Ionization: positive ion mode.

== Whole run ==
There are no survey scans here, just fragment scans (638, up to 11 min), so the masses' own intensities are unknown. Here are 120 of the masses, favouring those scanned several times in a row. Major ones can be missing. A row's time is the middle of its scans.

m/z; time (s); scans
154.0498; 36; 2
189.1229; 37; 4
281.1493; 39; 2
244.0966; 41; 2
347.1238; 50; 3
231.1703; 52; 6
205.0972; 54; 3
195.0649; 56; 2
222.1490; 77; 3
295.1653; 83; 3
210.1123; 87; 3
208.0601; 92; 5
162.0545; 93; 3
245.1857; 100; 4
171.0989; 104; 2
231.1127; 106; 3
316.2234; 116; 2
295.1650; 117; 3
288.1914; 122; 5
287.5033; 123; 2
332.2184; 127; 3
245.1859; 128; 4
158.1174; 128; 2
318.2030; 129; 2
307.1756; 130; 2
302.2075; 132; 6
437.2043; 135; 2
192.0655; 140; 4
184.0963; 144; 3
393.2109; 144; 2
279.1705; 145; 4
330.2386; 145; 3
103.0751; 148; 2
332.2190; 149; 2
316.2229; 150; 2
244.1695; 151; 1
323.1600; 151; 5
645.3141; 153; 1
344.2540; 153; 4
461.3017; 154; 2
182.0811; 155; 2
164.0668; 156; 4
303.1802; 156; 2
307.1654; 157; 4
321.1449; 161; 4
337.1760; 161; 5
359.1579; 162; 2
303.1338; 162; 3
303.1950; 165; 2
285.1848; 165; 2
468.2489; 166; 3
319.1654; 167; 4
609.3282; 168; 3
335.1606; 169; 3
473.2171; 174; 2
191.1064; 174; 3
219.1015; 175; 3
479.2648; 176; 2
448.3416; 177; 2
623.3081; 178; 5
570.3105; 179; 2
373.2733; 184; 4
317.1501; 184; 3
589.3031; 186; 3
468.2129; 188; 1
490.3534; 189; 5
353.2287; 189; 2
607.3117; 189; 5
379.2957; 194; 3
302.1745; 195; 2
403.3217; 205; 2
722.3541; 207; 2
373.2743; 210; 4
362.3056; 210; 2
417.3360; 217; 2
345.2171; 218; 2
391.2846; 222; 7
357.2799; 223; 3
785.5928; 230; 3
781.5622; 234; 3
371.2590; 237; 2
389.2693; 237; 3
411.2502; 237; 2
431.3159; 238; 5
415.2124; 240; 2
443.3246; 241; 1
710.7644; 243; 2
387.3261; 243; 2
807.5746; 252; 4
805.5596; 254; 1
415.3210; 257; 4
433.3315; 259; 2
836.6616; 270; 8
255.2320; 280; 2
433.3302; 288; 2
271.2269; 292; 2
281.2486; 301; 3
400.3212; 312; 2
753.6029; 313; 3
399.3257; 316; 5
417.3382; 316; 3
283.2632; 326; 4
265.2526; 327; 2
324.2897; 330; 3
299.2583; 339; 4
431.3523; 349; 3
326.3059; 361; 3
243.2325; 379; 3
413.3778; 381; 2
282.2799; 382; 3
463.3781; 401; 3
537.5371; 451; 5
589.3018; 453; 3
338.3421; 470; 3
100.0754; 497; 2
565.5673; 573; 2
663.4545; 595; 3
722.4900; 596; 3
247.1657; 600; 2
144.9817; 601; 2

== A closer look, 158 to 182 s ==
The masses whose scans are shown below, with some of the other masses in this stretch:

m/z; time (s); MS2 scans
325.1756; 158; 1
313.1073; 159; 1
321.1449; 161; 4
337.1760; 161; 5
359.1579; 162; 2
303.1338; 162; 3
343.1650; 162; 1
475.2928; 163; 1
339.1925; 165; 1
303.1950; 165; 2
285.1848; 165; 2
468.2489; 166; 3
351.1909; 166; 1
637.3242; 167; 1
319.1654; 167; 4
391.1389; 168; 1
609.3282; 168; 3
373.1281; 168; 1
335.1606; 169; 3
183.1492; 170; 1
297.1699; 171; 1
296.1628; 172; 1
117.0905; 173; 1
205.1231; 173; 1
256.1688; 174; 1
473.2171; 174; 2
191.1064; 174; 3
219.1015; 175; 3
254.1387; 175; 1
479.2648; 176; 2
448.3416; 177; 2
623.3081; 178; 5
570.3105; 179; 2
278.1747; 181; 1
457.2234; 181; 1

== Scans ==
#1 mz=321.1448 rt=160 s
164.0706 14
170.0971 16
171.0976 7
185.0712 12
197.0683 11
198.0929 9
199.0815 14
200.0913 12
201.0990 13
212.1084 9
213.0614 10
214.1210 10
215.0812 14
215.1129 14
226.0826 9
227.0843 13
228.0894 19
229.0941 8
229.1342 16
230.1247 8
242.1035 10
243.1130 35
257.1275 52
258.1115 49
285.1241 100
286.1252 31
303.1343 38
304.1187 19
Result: Likely formula C16H20N2O5 ([M+H]+, ion C16H21N2O5+).
Assigned peaks: 164.0706 C9H10NO2+; 170.0971 C12H12N+; 185.0712 C11H9N2O+; 197.0683 C9H11NO4+•; 200.0913 C9H14NO4+; 214.1210 C14H16NO+; 215.0812 C12H11N2O2+; 228.0894 C13H12N2O2+•; 229.1342 C14H17N2O+ (loss of C2H4O4); 243.1130 C14H15N2O2+ (loss of C2H6O3); 257.1275 C15H17N2O2+ (loss of CH2O2 + H2O); 258.1115 C15H16NO3+ (loss of CH5NO2); 285.1241 C16H17N2O3+ (loss of 2 H2O); 303.1343 C16H19N2O4+ (loss of H2O); 304.1187 C16H18NO5+ (loss of NH3)

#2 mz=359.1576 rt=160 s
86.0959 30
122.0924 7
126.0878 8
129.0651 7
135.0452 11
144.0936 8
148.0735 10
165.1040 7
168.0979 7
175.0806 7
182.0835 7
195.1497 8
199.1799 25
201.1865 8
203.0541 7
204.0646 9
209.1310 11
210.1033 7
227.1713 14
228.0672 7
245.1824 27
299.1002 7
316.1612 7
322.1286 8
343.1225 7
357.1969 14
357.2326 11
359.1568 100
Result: Tentative composition C17H24N2NaO5+. This ion alone may not settle the call.

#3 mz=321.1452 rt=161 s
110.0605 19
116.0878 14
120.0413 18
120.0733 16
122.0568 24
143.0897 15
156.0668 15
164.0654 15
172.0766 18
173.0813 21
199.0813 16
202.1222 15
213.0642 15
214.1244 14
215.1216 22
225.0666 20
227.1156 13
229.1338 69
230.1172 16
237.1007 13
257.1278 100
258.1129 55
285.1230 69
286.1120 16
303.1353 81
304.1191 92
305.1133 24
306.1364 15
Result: Likely formula C16H20N2O5 ([M+H]+, ion C16H21N2O5+).
Assigned peaks: 110.0605 C6H8NO+; 156.0668 C10H8N2+•; 173.0813 C8H13O4+; 202.1222 C13H16NO+; 225.0666 C13H9N2O2+; 227.1156 C14H15N2O+ (loss of C2H6O4); 229.1338 C14H17N2O+ (loss of C2H4O4); 230.1172 C14H16NO2+ (loss of C2H5NO3); 237.1007 C15H13N2O+; 257.1278 C15H17N2O2+ (loss of CH2O2 + H2O); 258.1129 C15H16NO3+ (loss of CH5NO2); 285.1230 C16H17N2O3+ (loss of 2 H2O); 304.1191 C16H18NO5+ (loss of NH3); 305.1133 C15H17N2O5+ (loss of CH4)

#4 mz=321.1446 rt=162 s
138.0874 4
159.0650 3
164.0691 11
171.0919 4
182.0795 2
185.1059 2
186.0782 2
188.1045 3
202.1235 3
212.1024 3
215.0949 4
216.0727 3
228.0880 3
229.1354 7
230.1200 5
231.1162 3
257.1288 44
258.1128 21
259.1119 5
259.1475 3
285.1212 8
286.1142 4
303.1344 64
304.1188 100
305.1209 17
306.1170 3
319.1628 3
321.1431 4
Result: Ion formula C16H21N2O5+; adduct and structure open.
Assigned peaks: 164.0691 C9H10NO2+; 257.1288 C15H17N2O2+ (loss of CH2O2 + H2O); 258.1128 C15H16NO3+ (loss of CH5NO2); 285.1212 C16H17N2O3+ (loss of 2 H2O); 303.1344 C16H19N2O4+ (loss of H2O); 304.1188 C16H18NO5+ (loss of NH3); 321.1431 precursor

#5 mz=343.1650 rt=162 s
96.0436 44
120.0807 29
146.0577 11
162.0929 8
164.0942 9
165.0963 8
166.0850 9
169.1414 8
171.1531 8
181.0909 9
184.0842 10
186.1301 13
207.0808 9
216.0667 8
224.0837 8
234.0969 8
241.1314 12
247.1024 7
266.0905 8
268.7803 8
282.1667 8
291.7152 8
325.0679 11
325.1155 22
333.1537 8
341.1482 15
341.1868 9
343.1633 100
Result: Tentative composition C19H23N2O4+.

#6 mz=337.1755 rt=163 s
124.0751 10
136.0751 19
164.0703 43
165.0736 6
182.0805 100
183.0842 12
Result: Likely formula C17H24N2O5 ([M+H]+, ion C17H25N2O5+). A better scan would help confirm this.
Assigned peaks: 124.0751 C7H10NO+; 136.0751 C8H10NO+; 164.0703 C9H10NO2+; 182.0805 C9H12NO3+

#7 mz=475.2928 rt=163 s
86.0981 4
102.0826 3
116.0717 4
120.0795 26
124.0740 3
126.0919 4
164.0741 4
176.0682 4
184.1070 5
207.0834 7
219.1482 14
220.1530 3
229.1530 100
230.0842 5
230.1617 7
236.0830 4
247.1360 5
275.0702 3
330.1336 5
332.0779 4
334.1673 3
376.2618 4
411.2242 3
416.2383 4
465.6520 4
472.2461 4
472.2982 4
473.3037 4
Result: Likely formula C25H38N4O5 ([M+H]+, ion C25H39N4O5+). A better scan would help confirm this.
Assigned peaks: 120.0795 C8H10N+; 184.1070 C8H14N3O2+; 219.1482 C13H19N2O+; 229.1530 C11H21N2O3+; 330.1336 C18H20NO5+
Candidates for C25H38N4O5 [M+H]+, with the chance of each: 0.11 CCC(C)C(NC(=O)C1CCCN1C(=O)C(Cc1ccccc1)NC(=O)C(N)C(C)C)C(=O)O (in silico); 0.04 CC(C)CC(NC(=O)C1CCCN1C(=O)C(Cc1ccccc1)NC(=O)C(N)C(C)C)C(=O)O (in silico); 0.85 other

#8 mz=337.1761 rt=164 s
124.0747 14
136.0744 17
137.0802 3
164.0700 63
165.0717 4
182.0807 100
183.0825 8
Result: Likely formula C17H24N2O5 ([M+H]+, ion C17H25N2O5+). A better scan would help confirm this.
Assigned peaks: 124.0747 C7H10NO+; 136.0744 C8H10NO+; 164.0700 C9H10NO2+; 182.0807 C9H12NO3+

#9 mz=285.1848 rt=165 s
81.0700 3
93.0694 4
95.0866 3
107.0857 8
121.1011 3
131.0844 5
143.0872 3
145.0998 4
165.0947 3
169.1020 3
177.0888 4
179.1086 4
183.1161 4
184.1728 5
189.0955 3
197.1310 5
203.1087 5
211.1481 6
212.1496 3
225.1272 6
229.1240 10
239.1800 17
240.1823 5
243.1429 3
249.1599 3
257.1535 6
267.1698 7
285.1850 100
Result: Ion formula C19H25O2+; adduct and structure open.

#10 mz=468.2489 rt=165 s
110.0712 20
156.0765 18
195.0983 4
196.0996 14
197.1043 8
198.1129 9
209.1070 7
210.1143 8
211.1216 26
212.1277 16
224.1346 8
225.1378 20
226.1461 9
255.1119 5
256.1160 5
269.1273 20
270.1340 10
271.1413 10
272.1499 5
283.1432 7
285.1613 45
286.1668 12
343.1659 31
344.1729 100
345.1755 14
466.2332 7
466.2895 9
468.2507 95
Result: Ion formula C26H34N3O5+; adduct and structure open. May be an in-source fragment.
Assigned peaks: 110.0712 C5H8N3+; 156.0765 C6H10N3O2+; 195.0983 C6H15N2O5+; 196.0996 C13H12N2+•; 198.1129 C10H16NO3+; 209.1070 C14H13N2+; 211.1216 C14H15N2+; 212.1277 C11H18NO3+; 225.1378 C15H17N2+; 255.1119 C15H15N2O2+; 256.1160 C12H18NO5+; 269.1273 C16H17N2O2+; 270.1340 C13H20NO5+; 272.1499 C13H22NO5+; 283.1432 C17H19N2O2+; 285.1613 C22H21+; 344.1729 C19H24N2O4+•; 468.2507 precursor

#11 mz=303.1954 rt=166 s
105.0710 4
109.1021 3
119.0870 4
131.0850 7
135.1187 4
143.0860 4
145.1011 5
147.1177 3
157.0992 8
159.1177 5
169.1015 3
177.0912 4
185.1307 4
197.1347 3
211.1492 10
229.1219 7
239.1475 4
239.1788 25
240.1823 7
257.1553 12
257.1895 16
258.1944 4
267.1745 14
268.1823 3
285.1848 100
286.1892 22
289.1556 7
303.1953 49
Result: Ion formula C19H27O3+; adduct and structure open.
Assigned peaks: 131.0850 C10H11+; 143.0860 C11H11+; 145.1011 C11H13+; 229.1219 C15H17O2+ (loss of C4H10O); 239.1788 C18H23+ (loss of CH2O2 + H2O); 257.1895 C18H25O+ (loss of CH2O2); 267.1745 C19H23O+ (loss of 2 H2O); 285.1848 C19H25O2+ (loss of H2O); 303.1953 precursor
Candidates for C19H26O3 [M+H]+, with the chance of each: 0.06 CC12CCCC3(COC1=O)C1CCC4CC1(CCC23)CC4=O; 0.04 CC1C2CCC3(C(=O)O2)C1C(O)CC12C=CC(C)(CCC13)C2; 0.04 C=C1C2C3(C)CCCC2(COC3=O)C2CCC3CC12CC3O; 0.04 C=C1CC23CC1CCC2C12CCCC(C)(CO1)C2C3C(=O)O; 0.03 C=C1CC23CC1CCC2C1(C)C(O)CC=C(C)C1C3C(=O)O; 0.79 other

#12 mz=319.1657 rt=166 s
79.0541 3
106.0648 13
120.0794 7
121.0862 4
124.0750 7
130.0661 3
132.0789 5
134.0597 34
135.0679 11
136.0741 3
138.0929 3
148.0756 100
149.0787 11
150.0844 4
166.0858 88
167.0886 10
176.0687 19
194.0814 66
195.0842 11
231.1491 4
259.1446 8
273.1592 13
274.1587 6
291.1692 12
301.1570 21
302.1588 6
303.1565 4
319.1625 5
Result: Ion formula C17H23N2O4+; adduct and structure open.
Assigned peaks: 106.0648 C7H8N+; 120.0794 C8H10N+; 124.0750 C7H10NO+; 134.0597 C8H8NO+; 135.0679 C8H9NO+•; 148.0756 C9H10NO+; 166.0858 C9H12NO2+; 194.0814 C10H12NO3+; 259.1446 C15H19N2O2+ (loss of C2H4O2); 273.1592 C16H21N2O2+ (loss of CH2O2); 291.1692 C16H23N2O3+ (loss of CO); 319.1625 precursor

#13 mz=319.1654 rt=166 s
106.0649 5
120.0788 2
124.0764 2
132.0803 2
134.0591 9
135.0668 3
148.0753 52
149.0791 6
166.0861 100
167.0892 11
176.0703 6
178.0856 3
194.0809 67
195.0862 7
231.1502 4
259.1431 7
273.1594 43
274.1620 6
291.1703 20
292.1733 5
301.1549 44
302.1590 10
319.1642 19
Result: Ion formula C17H23N2O4+; adduct and structure open.
Assigned peaks: 106.0649 C7H8N+; 134.0591 C8H8NO+; 148.0753 C9H10NO+; 166.0861 C9H12NO2+; 176.0703 C10H10NO2+; 194.0809 C10H12NO3+; 259.1431 C15H19N2O2+ (loss of C2H4O2); 273.1594 C16H21N2O2+ (loss of CH2O2); 291.1703 C16H23N2O3+ (loss of CO); 301.1549 C17H21N2O3+ (loss of H2O); 319.1642 precursor

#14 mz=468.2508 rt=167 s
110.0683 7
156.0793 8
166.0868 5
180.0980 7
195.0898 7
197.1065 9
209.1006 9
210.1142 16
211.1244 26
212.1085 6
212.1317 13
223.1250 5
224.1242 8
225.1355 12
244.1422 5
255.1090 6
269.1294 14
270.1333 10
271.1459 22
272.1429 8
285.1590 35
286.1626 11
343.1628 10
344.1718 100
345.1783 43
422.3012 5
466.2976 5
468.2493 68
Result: Tentative composition C26H34N3O5+. The call may need more than this one scan.
Assigned peaks: 156.0793 C11H10N+; 166.0868 C9H12NO2+; 180.0980 C5H14N3O4+; 195.0898 C13H11N2+; 197.1065 C13H13N2+; 210.1142 C14H14N2+•; 224.1242 C7H18N3O5+; 225.1355 C12H19NO3+•; 244.1422 C14H18N3O+; 269.1294 C16H17N2O2+; 270.1333 C13H20NO5+; 271.1459 C21H19+; 272.1429 C20H18N+; 285.1590 C17H21N2O2+; 343.1628 C19H23N2O4+; 344.1718 C19H24N2O4+•; 345.1783 C19H25N2O4+; 468.2493 precursor

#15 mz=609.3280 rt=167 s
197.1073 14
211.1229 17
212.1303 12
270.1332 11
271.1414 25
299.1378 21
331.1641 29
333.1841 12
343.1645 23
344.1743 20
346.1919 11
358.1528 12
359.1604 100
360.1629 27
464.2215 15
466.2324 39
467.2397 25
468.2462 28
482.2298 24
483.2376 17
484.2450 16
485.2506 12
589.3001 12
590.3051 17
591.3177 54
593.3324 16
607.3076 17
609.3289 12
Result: Likely formula C33H44N4O7 ([M+H]+, ion C33H45N4O7+). Class: Tetrapyrroles and derivatives.
Assigned peaks: 197.1073 C13H13N2+; 211.1229 C14H15N2+; 212.1303 C14H16N2+•; 270.1332 C13H20NO5+; 299.1378 C17H19N2O3+; 331.1641 C18H23N2O4+; 333.1841 C23H25O2+; 343.1645 C19H23N2O4+; 344.1743 C22H22N3O+; 358.1528 C22H20N3O2+; 359.1604 C19H23N2O5+; 464.2215 C31H30NO3+; 466.2324 C26H32N3O5+; 467.2397 C28H35O6+; 468.2462 C26H34N3O5+; 483.2376 C28H35O7+; 485.2506 C28H37O7+; 590.3051 C33H42N4O6+•; 591.3177 C33H43N4O6+ (loss of H2O); 609.3289 precursor

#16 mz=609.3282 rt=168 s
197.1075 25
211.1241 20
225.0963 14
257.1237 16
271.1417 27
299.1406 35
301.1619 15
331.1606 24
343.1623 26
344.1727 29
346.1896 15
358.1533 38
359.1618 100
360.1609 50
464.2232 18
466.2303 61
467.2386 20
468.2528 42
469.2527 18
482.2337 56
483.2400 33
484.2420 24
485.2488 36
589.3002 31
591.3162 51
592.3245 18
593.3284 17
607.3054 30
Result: Likely formula C33H44N4O7 ([M+H]+, ion C33H45N4O7+).
Assigned peaks: 197.1075 C13H13N2+; 257.1237 C10H17N4O4+; 271.1417 C16H19N2O2+; 331.1606 C13H23N4O6+; 344.1727 C22H22N3O+; 346.1896 C22H24N3O+; 358.1533 C22H20N3O2+; 359.1618 C24H23O3+; 360.1609 C14H24N4O7+•; 464.2232 C31H30NO3+; 466.2303 C26H32N3O5+; 467.2386 C28H35O6+; 468.2528 C31H34NO3+; 469.2527 C26H35N3O5+•; 482.2337 C31H32NO4+; 483.2400 C31H33NO4+•; 484.2420 C26H34N3O6+; 485.2488 C28H37O7+; 591.3162 C33H43N4O6+ (loss of H2O); 592.3245 C33H44N4O6+•

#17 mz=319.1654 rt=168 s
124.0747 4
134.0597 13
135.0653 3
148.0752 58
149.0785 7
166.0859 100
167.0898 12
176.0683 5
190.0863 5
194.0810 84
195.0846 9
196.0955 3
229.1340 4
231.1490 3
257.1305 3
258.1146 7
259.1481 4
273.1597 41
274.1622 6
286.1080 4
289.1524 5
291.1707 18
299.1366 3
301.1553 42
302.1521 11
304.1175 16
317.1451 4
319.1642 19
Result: Ion formula C17H23N2O4+; adduct and structure open.
Assigned peaks: 124.0747 C7H10NO+; 134.0597 C8H8NO+; 148.0752 C9H10NO+; 166.0859 C9H12NO2+; 190.0863 C11H12NO2+; 194.0810 C10H12NO3+; 229.1340 C14H17N2O+ (loss of C3H6O3); 273.1597 C16H21N2O2+ (loss of CH2O2); 289.1524 C16H21N2O3+ (loss of CH2O); 291.1707 C16H23N2O3+ (loss of CO); 301.1553 C17H21N2O3+ (loss of H2O); 319.1642 precursor

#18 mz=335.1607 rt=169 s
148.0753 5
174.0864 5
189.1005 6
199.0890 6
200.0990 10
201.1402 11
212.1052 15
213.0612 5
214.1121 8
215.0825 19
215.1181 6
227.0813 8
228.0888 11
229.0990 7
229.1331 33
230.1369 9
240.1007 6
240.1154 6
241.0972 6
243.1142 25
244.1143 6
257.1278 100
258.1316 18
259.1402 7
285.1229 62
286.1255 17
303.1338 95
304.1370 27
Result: Likely formula C17H22N2O5 ([M+H]+, ion C17H23N2O5+).
Assigned peaks: 148.0753 C9H10NO+; 189.1005 C11H13N2O+; 212.1052 C14H14NO+; 215.1181 C13H15N2O+; 228.0888 C13H12N2O2+•; 229.1331 C14H17N2O+; 240.1007 C15H14NO2+; 241.0972 C14H13N2O2+; 257.1278 C15H17N2O2+ (loss of C2H6O3); 285.1229 C16H17N2O3+; 303.1338 C16H19N2O4+ (loss of CH4O)

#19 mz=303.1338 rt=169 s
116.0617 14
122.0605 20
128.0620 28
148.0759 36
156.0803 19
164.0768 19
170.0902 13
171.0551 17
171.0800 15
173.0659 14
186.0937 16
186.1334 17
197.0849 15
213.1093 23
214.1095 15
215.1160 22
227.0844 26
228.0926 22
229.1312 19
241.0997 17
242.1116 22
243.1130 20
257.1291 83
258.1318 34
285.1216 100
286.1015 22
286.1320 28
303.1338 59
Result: Likely formula C16H18N2O4 ([M+H]+, ion C16H19N2O4+).
Assigned peaks: 116.0617 C9H8+•; 122.0605 C7H8NO+; 128.0620 C10H8+•; 148.0759 C9H10NO+; 156.0803 C11H10N+; 171.0551 C10H7N2O+; 171.0800 C12H11O+; 214.1095 C13H14N2O+•; 215.1160 C13H15N2O+ (loss of C3H4O3); 229.1312 C14H17N2O+ (loss of C2H2O3); 243.1130 C14H15N2O2+ (loss of C2H4O2); 257.1291 C15H17N2O2+ (loss of CH2O2); 285.1216 C16H17N2O3+ (loss of H2O); 286.1320 C16H18N2O3+•; 303.1338 precursor

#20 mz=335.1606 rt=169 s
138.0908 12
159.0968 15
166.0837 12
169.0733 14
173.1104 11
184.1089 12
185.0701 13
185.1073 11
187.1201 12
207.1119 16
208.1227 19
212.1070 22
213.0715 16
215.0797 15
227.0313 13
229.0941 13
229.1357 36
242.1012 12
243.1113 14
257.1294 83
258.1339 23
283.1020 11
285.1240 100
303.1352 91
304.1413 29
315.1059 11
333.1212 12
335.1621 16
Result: Likely formula C17H22N2O5 ([M+H]+, ion C17H23N2O5+). A better scan would help confirm this.
Assigned peaks: 138.0908 C8H12NO+; 169.0733 C8H11NO3+•; 185.0701 C11H9N2O+; 185.1073 C12H13N2+; 207.1119 C11H15N2O2+; 208.1227 C16H16+•; 212.1070 C14H14NO+; 215.0797 C12H11N2O2+; 229.0941 C10H15NO5+•; 242.1012 C11H16NO5+ (loss of C6H7N); 243.1113 C14H15N2O2+ (loss of C3H8O3); 257.1294 C15H17N2O2+ (loss of C2H6O3); 285.1240 C16H17N2O3+; 335.1621 precursor

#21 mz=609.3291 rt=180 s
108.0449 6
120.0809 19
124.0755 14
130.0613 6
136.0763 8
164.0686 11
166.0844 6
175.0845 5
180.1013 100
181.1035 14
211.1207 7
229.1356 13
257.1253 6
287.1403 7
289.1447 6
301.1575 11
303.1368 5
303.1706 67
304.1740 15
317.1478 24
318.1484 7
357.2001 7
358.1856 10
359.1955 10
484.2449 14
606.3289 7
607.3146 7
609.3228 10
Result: Tentative composition C33H45N4O7+. A better scan would help confirm this.
Assigned peaks: 108.0449 C6H6NO+; 120.0809 C8H10N+; 124.0755 C7H10NO+; 130.0613 C4H8N3O2+; 136.0763 C8H10NO+; 164.0686 C7H8N4O+•; 180.1013 C10H14NO2+; 289.1447 C18H17N4+; 301.1575 C22H21O+; 303.1368 C21H19O2+; 303.1706 C17H23N2O3+; 317.1478 C17H21N2O4+; 357.2001 C17H29N2O6+; 358.1856 C17H28NO7+; 359.1955 C20H27N2O4+; 609.3228 precursor
Candidates for C33H44N4O7 [M+H]+, with the chance of each: 0.12 CCC1=C(C)C(Cc2[nH]c(Cc3[nH]c(CC4NC(=O)C(C)=C4CCO)c(C)c3CCC(=O)O)c(CCC(=O)O)c2C)NC1=O; 0.88 other

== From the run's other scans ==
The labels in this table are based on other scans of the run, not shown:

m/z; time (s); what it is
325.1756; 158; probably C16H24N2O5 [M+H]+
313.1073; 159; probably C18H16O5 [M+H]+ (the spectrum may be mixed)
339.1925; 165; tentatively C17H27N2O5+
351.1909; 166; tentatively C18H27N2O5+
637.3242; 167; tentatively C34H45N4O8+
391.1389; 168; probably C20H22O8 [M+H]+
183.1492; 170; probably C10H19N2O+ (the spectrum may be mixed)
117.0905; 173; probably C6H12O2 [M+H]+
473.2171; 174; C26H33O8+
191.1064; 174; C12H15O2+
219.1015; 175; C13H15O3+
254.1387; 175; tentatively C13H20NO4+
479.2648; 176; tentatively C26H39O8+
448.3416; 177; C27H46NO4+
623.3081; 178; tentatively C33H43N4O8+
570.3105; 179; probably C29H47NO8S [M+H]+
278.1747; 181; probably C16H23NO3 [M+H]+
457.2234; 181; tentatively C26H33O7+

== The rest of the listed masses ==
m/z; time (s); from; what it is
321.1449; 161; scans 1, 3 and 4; probably C16H20N2O5 [M+H]+
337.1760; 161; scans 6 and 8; probably C17H24N2O5 [M+H]+
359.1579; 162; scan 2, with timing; probably [M+Na]+ of the molecule that gives 337.1760 (C17H24N2O5)
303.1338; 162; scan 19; probably C16H18N2O4 [M+H]+
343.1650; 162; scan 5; tentatively C19H23N2O4+
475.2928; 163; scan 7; probably C25H38N4O5 [M+H]+
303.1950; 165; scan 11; C19H27O3+
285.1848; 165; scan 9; probably C19H25O2+
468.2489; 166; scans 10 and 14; probably C26H34N3O5+
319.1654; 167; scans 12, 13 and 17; C17H23N2O4+
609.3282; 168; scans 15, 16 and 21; probably C33H44N4O7 [M+H]+
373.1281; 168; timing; probably [M+H-H2O]+ of the molecule that gives 391.1389 (C20H22O8)
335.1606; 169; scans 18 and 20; probably C17H22N2O5 [M+H]+
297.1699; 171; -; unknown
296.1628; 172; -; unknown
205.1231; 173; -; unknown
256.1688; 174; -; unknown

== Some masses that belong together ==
- At 161 s, 2 masses probably come from one molecule, C17H24N2O5: 337.1760 [M+H]+ and 359.1579 [M+Na]+.
- At 168 s, 2 masses probably come from one molecule, C20H22O8: 391.1389 [M+H]+ and 373.1281 [M+H-H2O]+.